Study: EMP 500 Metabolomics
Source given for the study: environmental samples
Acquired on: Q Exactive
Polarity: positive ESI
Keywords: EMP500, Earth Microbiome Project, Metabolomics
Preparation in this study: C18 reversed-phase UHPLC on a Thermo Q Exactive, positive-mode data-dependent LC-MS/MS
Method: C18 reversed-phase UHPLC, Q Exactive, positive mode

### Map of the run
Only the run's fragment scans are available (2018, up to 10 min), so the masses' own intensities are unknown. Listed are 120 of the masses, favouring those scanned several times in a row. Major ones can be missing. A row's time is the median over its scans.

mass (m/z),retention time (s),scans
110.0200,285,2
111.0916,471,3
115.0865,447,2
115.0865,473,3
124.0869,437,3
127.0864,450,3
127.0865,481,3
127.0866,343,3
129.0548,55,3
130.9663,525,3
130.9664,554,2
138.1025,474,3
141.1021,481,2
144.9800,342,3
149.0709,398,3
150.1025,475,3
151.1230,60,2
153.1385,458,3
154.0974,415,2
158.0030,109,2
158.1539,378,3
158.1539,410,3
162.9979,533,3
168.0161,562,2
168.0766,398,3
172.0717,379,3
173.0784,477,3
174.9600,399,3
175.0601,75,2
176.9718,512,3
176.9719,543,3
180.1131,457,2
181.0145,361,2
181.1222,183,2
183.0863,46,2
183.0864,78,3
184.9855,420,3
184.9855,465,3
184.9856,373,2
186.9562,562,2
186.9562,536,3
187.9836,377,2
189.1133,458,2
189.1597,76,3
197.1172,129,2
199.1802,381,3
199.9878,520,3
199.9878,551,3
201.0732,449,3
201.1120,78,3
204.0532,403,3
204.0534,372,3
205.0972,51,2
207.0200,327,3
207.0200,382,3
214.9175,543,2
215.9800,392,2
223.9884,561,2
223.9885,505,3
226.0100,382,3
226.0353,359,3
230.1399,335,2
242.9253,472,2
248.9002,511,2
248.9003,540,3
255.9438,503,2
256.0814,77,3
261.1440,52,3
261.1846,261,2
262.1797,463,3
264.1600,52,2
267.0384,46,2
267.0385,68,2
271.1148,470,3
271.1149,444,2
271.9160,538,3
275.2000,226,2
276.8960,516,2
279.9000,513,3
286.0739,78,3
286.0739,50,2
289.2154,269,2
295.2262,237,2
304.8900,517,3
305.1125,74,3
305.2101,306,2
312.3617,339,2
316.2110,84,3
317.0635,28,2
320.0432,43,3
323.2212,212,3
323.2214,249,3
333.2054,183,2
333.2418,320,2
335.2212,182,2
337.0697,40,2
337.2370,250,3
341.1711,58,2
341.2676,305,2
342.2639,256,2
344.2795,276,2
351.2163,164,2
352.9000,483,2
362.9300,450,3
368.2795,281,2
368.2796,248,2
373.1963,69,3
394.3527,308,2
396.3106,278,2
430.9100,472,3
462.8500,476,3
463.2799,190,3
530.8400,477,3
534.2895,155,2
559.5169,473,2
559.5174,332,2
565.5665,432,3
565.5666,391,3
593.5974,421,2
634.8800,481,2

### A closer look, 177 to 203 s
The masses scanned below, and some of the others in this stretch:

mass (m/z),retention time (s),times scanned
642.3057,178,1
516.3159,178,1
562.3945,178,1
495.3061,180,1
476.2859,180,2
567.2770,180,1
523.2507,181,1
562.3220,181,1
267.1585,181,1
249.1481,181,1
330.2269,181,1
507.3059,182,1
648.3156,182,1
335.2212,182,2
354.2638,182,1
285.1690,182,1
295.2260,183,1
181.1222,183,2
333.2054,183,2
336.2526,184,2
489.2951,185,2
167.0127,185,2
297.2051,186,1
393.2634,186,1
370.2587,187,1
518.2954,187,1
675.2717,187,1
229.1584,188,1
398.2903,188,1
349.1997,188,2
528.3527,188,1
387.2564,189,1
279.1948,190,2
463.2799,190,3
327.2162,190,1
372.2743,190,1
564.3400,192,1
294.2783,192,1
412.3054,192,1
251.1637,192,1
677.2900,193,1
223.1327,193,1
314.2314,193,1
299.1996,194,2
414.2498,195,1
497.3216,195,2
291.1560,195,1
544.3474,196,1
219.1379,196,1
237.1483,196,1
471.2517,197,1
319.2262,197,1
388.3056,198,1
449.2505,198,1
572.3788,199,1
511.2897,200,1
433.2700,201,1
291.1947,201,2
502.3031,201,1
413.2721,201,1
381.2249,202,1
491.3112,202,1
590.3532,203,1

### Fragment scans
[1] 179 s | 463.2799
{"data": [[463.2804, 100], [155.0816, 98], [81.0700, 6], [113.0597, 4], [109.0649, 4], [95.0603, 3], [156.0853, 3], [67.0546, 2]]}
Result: Best ion formula, uncertain: C25H39N2O6+. A better scan would help confirm this.
Peaks:
463.2804: C25H39N2O6+ precursor
155.0816: C7H11N2O2+
113.0597: C6H9O2+
109.0649: C7H9O+
81.0700: C6H9+

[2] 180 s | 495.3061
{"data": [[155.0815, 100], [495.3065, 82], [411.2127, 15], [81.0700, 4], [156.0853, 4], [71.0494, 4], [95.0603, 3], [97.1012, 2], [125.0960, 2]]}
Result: Ranked ion formulas (unconfirmed): C26H43N2O7+, score 0.45.

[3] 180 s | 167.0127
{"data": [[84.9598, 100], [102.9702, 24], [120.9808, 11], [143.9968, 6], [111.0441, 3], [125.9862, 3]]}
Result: Reads as calcium adduct ion (CaC5H7N2O2+).

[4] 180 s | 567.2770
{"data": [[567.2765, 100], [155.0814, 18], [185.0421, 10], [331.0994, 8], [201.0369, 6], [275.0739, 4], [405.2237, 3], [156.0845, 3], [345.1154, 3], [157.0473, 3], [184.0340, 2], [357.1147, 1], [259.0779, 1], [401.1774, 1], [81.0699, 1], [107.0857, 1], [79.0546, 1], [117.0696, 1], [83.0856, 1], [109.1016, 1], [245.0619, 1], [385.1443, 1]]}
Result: Best ion formula, uncertain: C27H44NaO11+.
Peaks:
567.2765: C27H44NaO11+ precursor
405.2237: C21H34NaO6+
401.1774: C17H30NaO9+
357.1147: C14H22NaO9+
345.1154: C13H22NaO9+
331.0994: C12H20NaO9+
275.0739: C9H16NaO8+
259.0779: C9H16NaO7+
245.0619: C8H14NaO7+
201.0369: C6H10NaO6+
185.0421: C6H10NaO5+
157.0473: C5H10NaO4+
117.0696: C9H9+
109.1016: C8H13+
107.0857: C8H11+
83.0856: C6H11+
81.0699: C6H9+
79.0546: C6H7+

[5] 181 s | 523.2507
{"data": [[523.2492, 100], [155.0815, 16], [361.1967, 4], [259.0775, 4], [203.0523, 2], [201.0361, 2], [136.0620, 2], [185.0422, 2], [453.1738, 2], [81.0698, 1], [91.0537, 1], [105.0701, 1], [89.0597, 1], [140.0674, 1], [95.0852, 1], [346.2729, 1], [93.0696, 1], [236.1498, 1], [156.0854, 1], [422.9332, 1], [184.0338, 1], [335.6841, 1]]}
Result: Neutral losses: C6H10O5 to 361.1967. Low-mass fragments fit 105.0701 C8H9+, 95.0852 C7H11+, 93.0696 C7H9+, 91.0537 C7H7+, 89.0597 C4H9O2+, 81.0698 C6H9+.

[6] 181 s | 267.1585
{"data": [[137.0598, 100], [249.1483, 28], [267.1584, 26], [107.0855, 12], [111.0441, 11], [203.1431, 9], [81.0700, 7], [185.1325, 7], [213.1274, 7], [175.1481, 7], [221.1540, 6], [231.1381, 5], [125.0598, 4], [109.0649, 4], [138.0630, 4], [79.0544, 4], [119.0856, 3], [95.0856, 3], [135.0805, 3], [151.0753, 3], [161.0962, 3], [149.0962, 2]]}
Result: Composition C15H23O4+; not identified further.
Peaks:
267.1584: C15H23O4+ precursor
249.1483: C15H21O3+ (loss of H2O)
231.1381: C15H19O2+ (loss of 2 H2O)
221.1540: C14H21O2+ (loss of CH2O2)
213.1274: C15H17O+ (loss of 3 H2O)
203.1431: C14H19O+ (loss of CH2O2 + H2O)
185.1325: C14H17+
175.1481: C13H19+ (loss of C2H4O4)
137.0598: C8H9O2+
125.0598: C7H9O2+
111.0441: C6H7O2+
109.0649: C7H9O+
107.0855: C8H11+
81.0700: C6H9+

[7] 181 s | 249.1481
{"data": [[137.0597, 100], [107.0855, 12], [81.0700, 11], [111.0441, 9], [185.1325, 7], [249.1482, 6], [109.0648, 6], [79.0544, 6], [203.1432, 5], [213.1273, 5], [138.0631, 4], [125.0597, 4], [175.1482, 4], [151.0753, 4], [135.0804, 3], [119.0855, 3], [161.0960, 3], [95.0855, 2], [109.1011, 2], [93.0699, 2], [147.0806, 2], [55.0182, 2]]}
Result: Composition C15H21O3+; not identified further.
Peaks:
249.1482: C15H21O3+ precursor
213.1273: C15H17O+ (loss of 2 H2O)
203.1432: C14H19O+ (loss of CH2O2)
185.1325: C14H17+ (loss of CH2O2 + H2O)
175.1482: C13H19+ (loss of C2H2O3)
137.0597: C8H9O2+
125.0597: C7H9O2+
111.0441: C6H7O2+
109.0648: C7H9O+
107.0855: C8H11+
81.0700: C6H9+
79.0544: C6H7+

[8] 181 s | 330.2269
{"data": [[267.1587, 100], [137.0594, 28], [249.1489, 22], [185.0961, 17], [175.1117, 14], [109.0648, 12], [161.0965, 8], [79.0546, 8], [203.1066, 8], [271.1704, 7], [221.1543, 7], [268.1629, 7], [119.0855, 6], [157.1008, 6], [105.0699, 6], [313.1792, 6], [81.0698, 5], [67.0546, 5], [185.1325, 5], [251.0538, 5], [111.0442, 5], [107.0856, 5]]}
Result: C17H32NO5+; most likely C17H28O5 as [M+NH4]+. No structure assigned.
Peaks:
267.1587: C15H23O4+
249.1489: C15H21O3+
221.1543: C14H21O2+
185.1325: C14H17+
175.1117: C12H15O+
161.0965: C11H13O+
157.1008: C12H13+
137.0594: C8H9O2+
119.0855: C9H11+
111.0442: C6H7O2+
109.0648: C7H9O+
107.0856: C8H11+
105.0699: C8H9+
81.0698: C6H9+
79.0546: C6H7+
67.0546: C5H7+

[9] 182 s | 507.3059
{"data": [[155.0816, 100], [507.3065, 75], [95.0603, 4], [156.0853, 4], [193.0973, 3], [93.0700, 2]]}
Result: Ranked ion formulas (unconfirmed): C27H43N2O7+, score 0.49.

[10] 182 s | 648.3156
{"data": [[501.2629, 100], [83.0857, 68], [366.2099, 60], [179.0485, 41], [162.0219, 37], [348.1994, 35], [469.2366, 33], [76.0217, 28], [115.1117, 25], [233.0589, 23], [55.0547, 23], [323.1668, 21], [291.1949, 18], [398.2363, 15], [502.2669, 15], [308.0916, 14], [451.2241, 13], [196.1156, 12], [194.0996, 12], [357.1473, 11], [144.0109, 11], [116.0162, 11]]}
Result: Best ion formula, uncertain: C29H50N3O11S+.
Peaks:
501.2629: C24H41N2O7S+
469.2366: C23H37N2O6S+
366.2099: C20H32NO3S+
357.1473: C16H25N2O5S+
348.1994: C20H30NO2S+
323.1668: C18H27O3S+
291.1949: C18H27O3+
196.1156: C11H18NS+
194.0996: C11H16NS+
162.0219: C5H8NO3S+
144.0109: C5H6NO2S+
116.0162: C4H6NOS+
115.1117: C7H15O+
83.0857: C6H11+
76.0217: C2H6NS+
55.0547: C4H7+

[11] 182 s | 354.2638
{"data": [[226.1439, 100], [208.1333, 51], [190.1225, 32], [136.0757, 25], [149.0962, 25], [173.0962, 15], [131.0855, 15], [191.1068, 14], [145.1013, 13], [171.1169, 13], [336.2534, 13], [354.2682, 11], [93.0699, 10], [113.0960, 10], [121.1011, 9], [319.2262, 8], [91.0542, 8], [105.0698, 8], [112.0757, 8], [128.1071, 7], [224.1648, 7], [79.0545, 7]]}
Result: C20H36NO4+; most likely C20H35NO4 as [M+H]+. No structure assigned.
Peaks:
354.2682: C20H36NO4+ precursor
336.2534: C20H34NO3+ (loss of H2O)
319.2262: C20H31O3+ (loss of H2O + NH3)
226.1439: C12H20NO3+
224.1648: C13H22NO2+
208.1333: C12H18NO2+
191.1068: C12H15O2+
190.1225: C12H16NO+
173.0962: C12H13O+
171.1169: C13H15+
149.0962: C10H13O+
145.1013: C11H13+
136.0757: C8H10NO+
131.0855: C10H11+
128.1071: C7H14NO+
121.1011: C9H13+
113.0960: C7H13O+
112.0757: C6H10NO+
105.0698: C8H9+
93.0699: C7H9+
91.0542: C7H7+
79.0545: C6H7+

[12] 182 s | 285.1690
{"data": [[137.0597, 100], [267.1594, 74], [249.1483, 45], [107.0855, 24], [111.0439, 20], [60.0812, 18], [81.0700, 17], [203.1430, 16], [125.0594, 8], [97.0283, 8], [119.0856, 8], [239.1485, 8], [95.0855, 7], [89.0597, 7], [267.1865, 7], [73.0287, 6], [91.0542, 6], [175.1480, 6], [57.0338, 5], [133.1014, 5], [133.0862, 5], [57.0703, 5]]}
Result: Composition C15H25O5+; not identified further.
Peaks:
267.1594: C15H23O4+ (loss of H2O)
249.1483: C15H21O3+ (loss of 2 H2O)
203.1430: C14H19O+
175.1480: C13H19+
137.0597: C8H9O2+
133.1014: C10H13+
133.0862: C6H13O3+
125.0594: C7H9O2+
119.0856: C9H11+
111.0439: C6H7O2+
107.0855: C8H11+
97.0283: C5H5O2+
95.0855: C7H11+
91.0542: C7H7+
89.0597: C4H9O2+
81.0700: C6H9+
73.0287: C3H5O2+
57.0703: C4H9+
57.0338: C3H5O+

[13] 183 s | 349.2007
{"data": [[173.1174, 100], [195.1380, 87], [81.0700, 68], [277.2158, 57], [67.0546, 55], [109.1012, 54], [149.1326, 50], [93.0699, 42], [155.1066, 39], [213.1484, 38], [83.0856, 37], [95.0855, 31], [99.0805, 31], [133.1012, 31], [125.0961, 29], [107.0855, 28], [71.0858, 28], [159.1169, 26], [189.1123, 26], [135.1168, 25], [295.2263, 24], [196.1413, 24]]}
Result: C20H29O5+; most likely C20H28O5 as [M+H]+. No structure assigned. A better scan would help confirm this.
Peaks:
277.2158: C18H29O2+ (loss of C2O3)
213.1484: C12H21O3+
195.1380: C12H19O2+
189.1123: C9H17O4+
173.1174: C9H17O3+
159.1169: C12H15+
155.1066: C9H15O2+
149.1326: C11H17+
135.1168: C10H15+
133.1012: C10H13+
125.0961: C8H13O+
109.1012: C8H13+
107.0855: C8H11+
99.0805: C6H11O+
95.0855: C7H11+
93.0699: C7H9+
83.0856: C6H11+
81.0700: C6H9+
71.0858: C5H11+
67.0546: C5H7+

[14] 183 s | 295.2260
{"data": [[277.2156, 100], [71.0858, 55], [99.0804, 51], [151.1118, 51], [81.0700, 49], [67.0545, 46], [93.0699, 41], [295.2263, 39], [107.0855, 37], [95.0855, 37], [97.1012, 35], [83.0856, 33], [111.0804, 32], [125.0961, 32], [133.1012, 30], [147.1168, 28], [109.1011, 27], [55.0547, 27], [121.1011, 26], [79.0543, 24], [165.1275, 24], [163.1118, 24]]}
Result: Composition C18H31O3+; not identified further.
Peaks:
295.2263: C18H31O3+ precursor
277.2156: C18H29O2+ (loss of H2O)
165.1275: C11H17O+
163.1118: C11H15O+
151.1118: C10H15O+
147.1168: C11H15+
133.1012: C10H13+
125.0961: C8H13O+
121.1011: C9H13+
111.0804: C7H11O+
109.1011: C8H13+
107.0855: C8H11+
99.0804: C6H11O+
97.1012: C7H13+
95.0855: C7H11+
93.0699: C7H9+
83.0856: C6H11+
81.0700: C6H9+
79.0543: C6H7+
71.0858: C5H11+
67.0545: C5H7+
55.0547: C4H7+

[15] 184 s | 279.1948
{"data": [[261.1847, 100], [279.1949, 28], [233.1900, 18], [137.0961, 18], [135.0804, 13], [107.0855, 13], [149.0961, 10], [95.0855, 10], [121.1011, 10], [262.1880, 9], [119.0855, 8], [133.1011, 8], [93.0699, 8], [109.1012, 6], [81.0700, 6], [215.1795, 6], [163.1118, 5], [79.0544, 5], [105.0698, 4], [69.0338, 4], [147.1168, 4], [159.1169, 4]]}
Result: Composition C17H27O3+; not identified further.
Peaks:
279.1949: C17H27O3+ precursor
261.1847: C17H25O2+ (loss of H2O)
233.1900: C16H25O+ (loss of CH2O2)
215.1795: C16H23+ (loss of CH2O2 + H2O)
163.1118: C11H15O+
159.1169: C12H15+
149.0961: C10H13O+
147.1168: C11H15+
137.0961: C9H13O+
135.0804: C9H11O+
133.1011: C10H13+
121.1011: C9H13+
119.0855: C9H11+
109.1012: C8H13+
107.0855: C8H11+
105.0698: C8H9+
95.0855: C7H11+
93.0699: C7H9+
81.0700: C6H9+
79.0544: C6H7+
69.0338: C4H5O+

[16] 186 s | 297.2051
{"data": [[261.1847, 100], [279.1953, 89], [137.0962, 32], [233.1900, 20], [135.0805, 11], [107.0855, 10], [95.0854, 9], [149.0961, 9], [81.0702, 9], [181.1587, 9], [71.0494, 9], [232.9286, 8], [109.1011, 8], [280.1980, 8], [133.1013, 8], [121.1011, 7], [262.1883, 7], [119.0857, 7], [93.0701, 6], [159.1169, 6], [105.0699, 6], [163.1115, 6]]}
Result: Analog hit: FA 18:2;O3 | [M+H-H2O]+ | delta -14.0157 | -CH2. 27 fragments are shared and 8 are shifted. Ion formula C17H29O4+. The formula is firmer than the structure.
Peaks:
279.1953: C17H27O3+ (loss of H2O)
261.1847: C17H25O2+ (loss of 2 H2O)
163.1115: C11H15O+
159.1169: C12H15+
149.0961: C10H13O+
137.0962: C9H13O+
135.0805: C9H11O+
133.1013: C10H13+
121.1011: C9H13+
119.0857: C9H11+
109.1011: C8H13+
107.0855: C8H11+
105.0699: C8H9+
95.0854: C7H11+
93.0701: C7H9+
81.0702: C6H9+

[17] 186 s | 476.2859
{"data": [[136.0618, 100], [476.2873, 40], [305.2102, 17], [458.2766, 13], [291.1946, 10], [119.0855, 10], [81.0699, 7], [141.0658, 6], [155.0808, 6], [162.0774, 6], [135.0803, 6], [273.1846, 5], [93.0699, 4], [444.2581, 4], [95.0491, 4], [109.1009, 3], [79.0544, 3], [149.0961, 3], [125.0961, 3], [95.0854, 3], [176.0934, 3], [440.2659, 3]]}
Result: Best ion formula, uncertain: C23H42NO9+. A better scan would help confirm this.

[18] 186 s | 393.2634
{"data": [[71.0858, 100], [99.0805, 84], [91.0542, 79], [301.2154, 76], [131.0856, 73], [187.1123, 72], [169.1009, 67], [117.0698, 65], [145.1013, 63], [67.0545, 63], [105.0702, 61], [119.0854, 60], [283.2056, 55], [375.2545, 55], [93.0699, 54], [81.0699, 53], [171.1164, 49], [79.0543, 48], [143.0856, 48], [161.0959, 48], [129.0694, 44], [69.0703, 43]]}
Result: A weak lead: MG 20:5;O, C23H36O5, [M+H]+.
Peaks:
375.2545: C23H35O4+ (loss of H2O)
301.2154: C20H29O2+ (loss of C3H8O3)
283.2056: C20H27O+
187.1123: C13H15O+
171.1164: C13H15+
169.1009: C13H13+
161.0959: C11H13O+
145.1013: C11H13+
143.0856: C11H11+
131.0856: C10H11+
129.0694: C10H9+
119.0854: C9H11+
117.0698: C9H9+
105.0702: C8H9+
99.0805: C6H11O+
93.0699: C7H9+
91.0542: C7H7+
81.0699: C6H9+
79.0543: C6H7+
71.0858: C5H11+
69.0703: C5H9+
67.0545: C5H7+

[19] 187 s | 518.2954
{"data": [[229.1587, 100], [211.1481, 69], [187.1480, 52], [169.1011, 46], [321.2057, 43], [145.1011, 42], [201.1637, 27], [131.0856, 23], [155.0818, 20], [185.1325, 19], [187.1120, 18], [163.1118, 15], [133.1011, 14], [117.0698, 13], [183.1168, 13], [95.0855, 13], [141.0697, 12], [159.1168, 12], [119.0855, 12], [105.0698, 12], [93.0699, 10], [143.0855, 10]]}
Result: C25H44NO10+; most likely C25H40O10 as [M+NH4]+. No structure assigned.
Peaks:
321.2057: C19H29O4+
229.1587: C16H21O+
211.1481: C16H19+
201.1637: C15H21+
187.1480: C14H19+
187.1120: C13H15O+
185.1325: C14H17+
183.1168: C14H15+
169.1011: C13H13+
163.1118: C11H15O+
159.1168: C12H15+
145.1011: C11H13+
143.0855: C11H11+
141.0697: C11H9+
133.1011: C10H13+
131.0856: C10H11+
119.0855: C9H11+
117.0698: C9H9+
105.0698: C8H9+
95.0855: C7H11+
93.0699: C7H9+

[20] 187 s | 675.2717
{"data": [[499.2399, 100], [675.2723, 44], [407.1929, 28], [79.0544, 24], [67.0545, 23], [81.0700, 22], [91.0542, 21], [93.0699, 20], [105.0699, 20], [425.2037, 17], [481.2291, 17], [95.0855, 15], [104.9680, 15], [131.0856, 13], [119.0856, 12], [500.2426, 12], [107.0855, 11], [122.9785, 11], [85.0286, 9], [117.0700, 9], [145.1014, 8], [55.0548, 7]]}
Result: Neutral losses: C6H8O6 to 499.2399. Low-mass fragments fit 145.1014 C11H13+, 131.0856 C10H11+, 119.0856 C9H11+, 117.0700 C9H9+, 107.0855 C8H11+, 105.0699 C8H9+, 95.0855 C7H11+, 93.0699 C7H9+, 91.0542 C7H7+, 85.0286 C4H5O2+, 81.0700 C6H9+, 79.0544 C6H7+, 67.0545 C5H7+, 55.0548 C4H7+. Commonly read as 91.0542 (benzyl or tropylium), though other structures fit. Ranked ion formulas (unconfirmed): C40H39N2O8+, score 0.32; C33H43N2O13+, score 0.18.

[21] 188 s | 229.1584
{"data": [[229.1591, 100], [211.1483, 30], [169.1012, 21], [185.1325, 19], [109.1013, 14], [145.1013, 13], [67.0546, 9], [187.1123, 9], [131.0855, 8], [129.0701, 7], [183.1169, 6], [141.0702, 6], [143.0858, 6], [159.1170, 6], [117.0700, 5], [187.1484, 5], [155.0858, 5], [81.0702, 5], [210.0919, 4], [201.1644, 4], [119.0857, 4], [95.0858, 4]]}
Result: Composition C16H21O+; not identified further.
Peaks:
229.1591: C16H21O+ precursor
211.1483: C16H19+ (loss of H2O)
201.1644: C15H21+ (loss of CO)
187.1484: C14H19+ (loss of C2H2O)
187.1123: C13H15O+ (loss of C3H6)
185.1325: C14H17+ (loss of C2H4O)
183.1169: C14H15+ (loss of C2H6O)
169.1012: C13H13+ (loss of C3H8O)
159.1170: C12H15+ (loss of C4H6O)
155.0858: C12H11+ (loss of C4H10O)
145.1013: C11H13+ (loss of C5H8O)
143.0858: C11H11+ (loss of C5H10O)
141.0702: C11H9+ (loss of C5H12O)
131.0855: C10H11+ (loss of C6H10O)
129.0701: C10H9+
119.0857: C9H11+
117.0700: C9H9+
109.1013: C8H13+
95.0858: C7H11+
81.0702: C6H9+
67.0546: C5H7+

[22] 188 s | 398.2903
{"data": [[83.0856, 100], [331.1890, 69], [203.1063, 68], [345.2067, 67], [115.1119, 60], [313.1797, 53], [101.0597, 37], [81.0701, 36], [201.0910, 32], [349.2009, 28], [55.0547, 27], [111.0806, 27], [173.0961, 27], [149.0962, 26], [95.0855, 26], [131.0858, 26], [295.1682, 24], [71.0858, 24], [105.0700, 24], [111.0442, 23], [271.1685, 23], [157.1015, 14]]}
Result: Best ion formula, uncertain: C22H40NO5+.
Peaks:
203.1063: C13H15O2+
201.0910: C13H13O2+
173.0961: C12H13O+
157.1015: C12H13+
149.0962: C10H13O+
131.0858: C10H11+
115.1119: C7H15O+
111.0806: C7H11O+
111.0442: C6H7O2+
105.0700: C8H9+
101.0597: C5H9O2+
95.0855: C7H11+
83.0856: C6H11+
81.0701: C6H9+
71.0858: C5H11+
55.0547: C4H7+
Candidates for C22H36O5 [M+NH4]+, with the chance of each:
Limaprost, CCCCC(C)CC(O)C=CC1C(O)CC(=O)C1CCCCC=CC(=O)O (10%)
Prostalene, CCCCCC(C)(O)C=CC1C(O)CC(O)C1CC=C=CCCC(=O)OC (4%)
none of these (86%)

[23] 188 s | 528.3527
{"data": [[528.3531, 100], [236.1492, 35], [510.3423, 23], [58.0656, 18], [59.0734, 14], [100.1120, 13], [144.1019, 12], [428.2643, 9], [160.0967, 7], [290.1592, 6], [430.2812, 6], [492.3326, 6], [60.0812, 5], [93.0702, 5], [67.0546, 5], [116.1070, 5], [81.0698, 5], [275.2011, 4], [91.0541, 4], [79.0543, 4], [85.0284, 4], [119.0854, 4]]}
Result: C28H50NO8+; most likely C28H49NO8 as [M+H]+. No structure assigned.
Peaks:
528.3531: C28H50NO8+ precursor
510.3423: C28H48NO7+ (loss of H2O)
492.3326: C28H46NO6+ (loss of 2 H2O)
430.2812: C22H40NO7+ (loss of C6H10O)
428.2643: C22H38NO7+
290.1592: C13H24NO6+
275.2011: C18H27O2+
236.1492: C10H22NO5+
160.0967: C7H14NO3+
144.1019: C7H14NO2+
119.0854: C9H11+
116.1070: C6H14NO+
100.1120: C6H14N+
93.0702: C7H9+
91.0541: C7H7+
85.0284: C4H5O2+
81.0698: C6H9+
79.0543: C6H7+
67.0546: C5H7+
60.0812: C3H10N+
58.0656: C3H8N+

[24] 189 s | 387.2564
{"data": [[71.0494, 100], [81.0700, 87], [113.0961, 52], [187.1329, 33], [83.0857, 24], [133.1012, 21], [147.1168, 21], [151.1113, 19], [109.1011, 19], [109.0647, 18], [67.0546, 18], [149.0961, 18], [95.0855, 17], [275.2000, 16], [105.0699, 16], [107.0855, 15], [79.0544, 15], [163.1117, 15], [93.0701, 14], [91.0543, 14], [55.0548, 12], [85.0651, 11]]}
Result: Low-mass fragments fit 147.1168 C11H15+, 133.1012 C10H13+, 109.1011 C8H13+, 107.0855 C8H11+, 105.0699 C8H9+, 95.0855 C7H11+, 93.0701 C7H9+, 91.0543 C7H7+, 85.0651 C5H9O+, 83.0857 C6H11+, 81.0700 C6H9+, 79.0544 C6H7+, 71.0494 C4H7O+, 67.0546 C5H7+, 55.0548 C4H7+. Ranked ion formulas (unconfirmed): C21H39O4S+, score 0.42.

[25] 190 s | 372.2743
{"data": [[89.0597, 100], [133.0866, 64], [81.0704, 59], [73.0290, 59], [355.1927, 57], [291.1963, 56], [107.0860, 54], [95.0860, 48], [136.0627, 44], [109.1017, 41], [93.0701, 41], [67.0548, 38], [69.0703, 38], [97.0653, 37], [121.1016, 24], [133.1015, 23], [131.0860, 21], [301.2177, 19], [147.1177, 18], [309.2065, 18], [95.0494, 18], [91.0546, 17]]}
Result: C20H38NO5+; most likely C20H34O5 as [M+NH4]+. No structure assigned.
Peaks:
309.2065: C18H29O4+
301.2177: C20H29O2+
291.1963: C18H27O3+
147.1177: C11H15+
133.1015: C10H13+
131.0860: C10H11+
121.1016: C9H13+
109.1017: C8H13+
107.0860: C8H11+
97.0653: C6H9O+
95.0860: C7H11+
95.0494: C6H7O+
93.0701: C7H9+
91.0546: C7H7+
81.0704: C6H9+
73.0290: C3H5O2+
69.0703: C5H9+
67.0548: C5H7+

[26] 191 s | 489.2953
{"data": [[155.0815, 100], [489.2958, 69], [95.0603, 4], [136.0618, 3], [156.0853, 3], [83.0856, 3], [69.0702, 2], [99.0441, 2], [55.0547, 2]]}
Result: Ranked ion formulas (unconfirmed): C27H41N2O6+, score 0.46.

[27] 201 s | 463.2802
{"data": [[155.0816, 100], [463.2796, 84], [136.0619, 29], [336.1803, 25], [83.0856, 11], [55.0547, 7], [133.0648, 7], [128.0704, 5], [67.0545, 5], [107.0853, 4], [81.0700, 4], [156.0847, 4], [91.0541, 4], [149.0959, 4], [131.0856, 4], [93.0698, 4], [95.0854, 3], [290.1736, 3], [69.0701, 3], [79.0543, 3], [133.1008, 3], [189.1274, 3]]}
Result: Low-mass fragments fit 83.0856 C6H11+, 55.0547 C4H7+. Ranked ion formulas (unconfirmed): C25H39N2O6+, score 0.32.

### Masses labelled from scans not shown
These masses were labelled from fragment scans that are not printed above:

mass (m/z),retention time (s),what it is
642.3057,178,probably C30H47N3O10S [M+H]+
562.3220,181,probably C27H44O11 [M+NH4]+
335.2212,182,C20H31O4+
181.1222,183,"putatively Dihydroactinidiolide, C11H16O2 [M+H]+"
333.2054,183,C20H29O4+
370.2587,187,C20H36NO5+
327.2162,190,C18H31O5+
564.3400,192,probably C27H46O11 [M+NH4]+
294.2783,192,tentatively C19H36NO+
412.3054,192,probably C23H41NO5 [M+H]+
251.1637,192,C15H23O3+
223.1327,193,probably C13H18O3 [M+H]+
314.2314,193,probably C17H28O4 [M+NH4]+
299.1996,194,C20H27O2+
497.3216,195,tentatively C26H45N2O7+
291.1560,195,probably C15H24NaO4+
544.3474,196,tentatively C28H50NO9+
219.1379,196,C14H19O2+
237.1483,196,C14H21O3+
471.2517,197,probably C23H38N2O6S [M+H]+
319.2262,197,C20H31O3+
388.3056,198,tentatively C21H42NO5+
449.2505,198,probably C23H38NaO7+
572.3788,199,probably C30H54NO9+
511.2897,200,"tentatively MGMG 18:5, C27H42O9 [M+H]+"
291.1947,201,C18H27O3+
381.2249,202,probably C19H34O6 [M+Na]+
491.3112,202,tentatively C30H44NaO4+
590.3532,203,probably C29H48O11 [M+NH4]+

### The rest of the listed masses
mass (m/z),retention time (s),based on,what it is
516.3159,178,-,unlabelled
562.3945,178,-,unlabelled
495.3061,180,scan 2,unlabelled
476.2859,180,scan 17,tentatively C23H42NO9+
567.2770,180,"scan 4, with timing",probably [M+Na]+ of the molecule that gives 562.3220 (C27H44O11)
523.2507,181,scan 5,unlabelled
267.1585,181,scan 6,C15H23O4+
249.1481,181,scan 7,C15H21O3+
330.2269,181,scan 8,probably C17H28O5 [M+NH4]+
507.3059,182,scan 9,unlabelled
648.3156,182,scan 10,tentatively C29H50N3O11S+
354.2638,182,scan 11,probably C20H35NO4 [M+H]+
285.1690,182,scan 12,C15H25O5+
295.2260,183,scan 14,C18H31O3+
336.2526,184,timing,probably [M+H-H2O]+ of the molecule that gives 354.2638 (C20H35NO4)
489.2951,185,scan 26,unlabelled
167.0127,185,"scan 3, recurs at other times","probably a calcium adduct ion (perhaps background, or a peak's tail)"
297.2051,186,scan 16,C17H29O4+
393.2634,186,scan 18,"tentatively MG 20:5;O, C23H36O5 [M+H]+"
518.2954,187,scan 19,probably C25H40O10 [M+NH4]+
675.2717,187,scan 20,unlabelled
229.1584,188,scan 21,C16H21O+
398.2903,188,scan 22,tentatively C22H40NO5+
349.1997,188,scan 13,probably C20H28O5 [M+H]+
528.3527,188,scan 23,probably C28H49NO8 [M+H]+
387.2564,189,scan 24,unlabelled
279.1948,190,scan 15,C17H27O3+
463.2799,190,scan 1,tentatively C25H39N2O6+
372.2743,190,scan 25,probably C20H34O5 [M+NH4]+
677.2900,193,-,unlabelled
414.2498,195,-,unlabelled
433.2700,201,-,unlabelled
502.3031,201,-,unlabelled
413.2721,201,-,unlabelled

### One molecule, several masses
- At 181 s, 2 masses probably come from one molecule, C27H44O11: 562.3220 [M+NH4]+ and 567.2770 [M+Na]+.
- At 182 s, 2 masses probably come from one molecule, C20H35NO4: 354.2638 [M+H]+ and 336.2526 [M+H-H2O]+.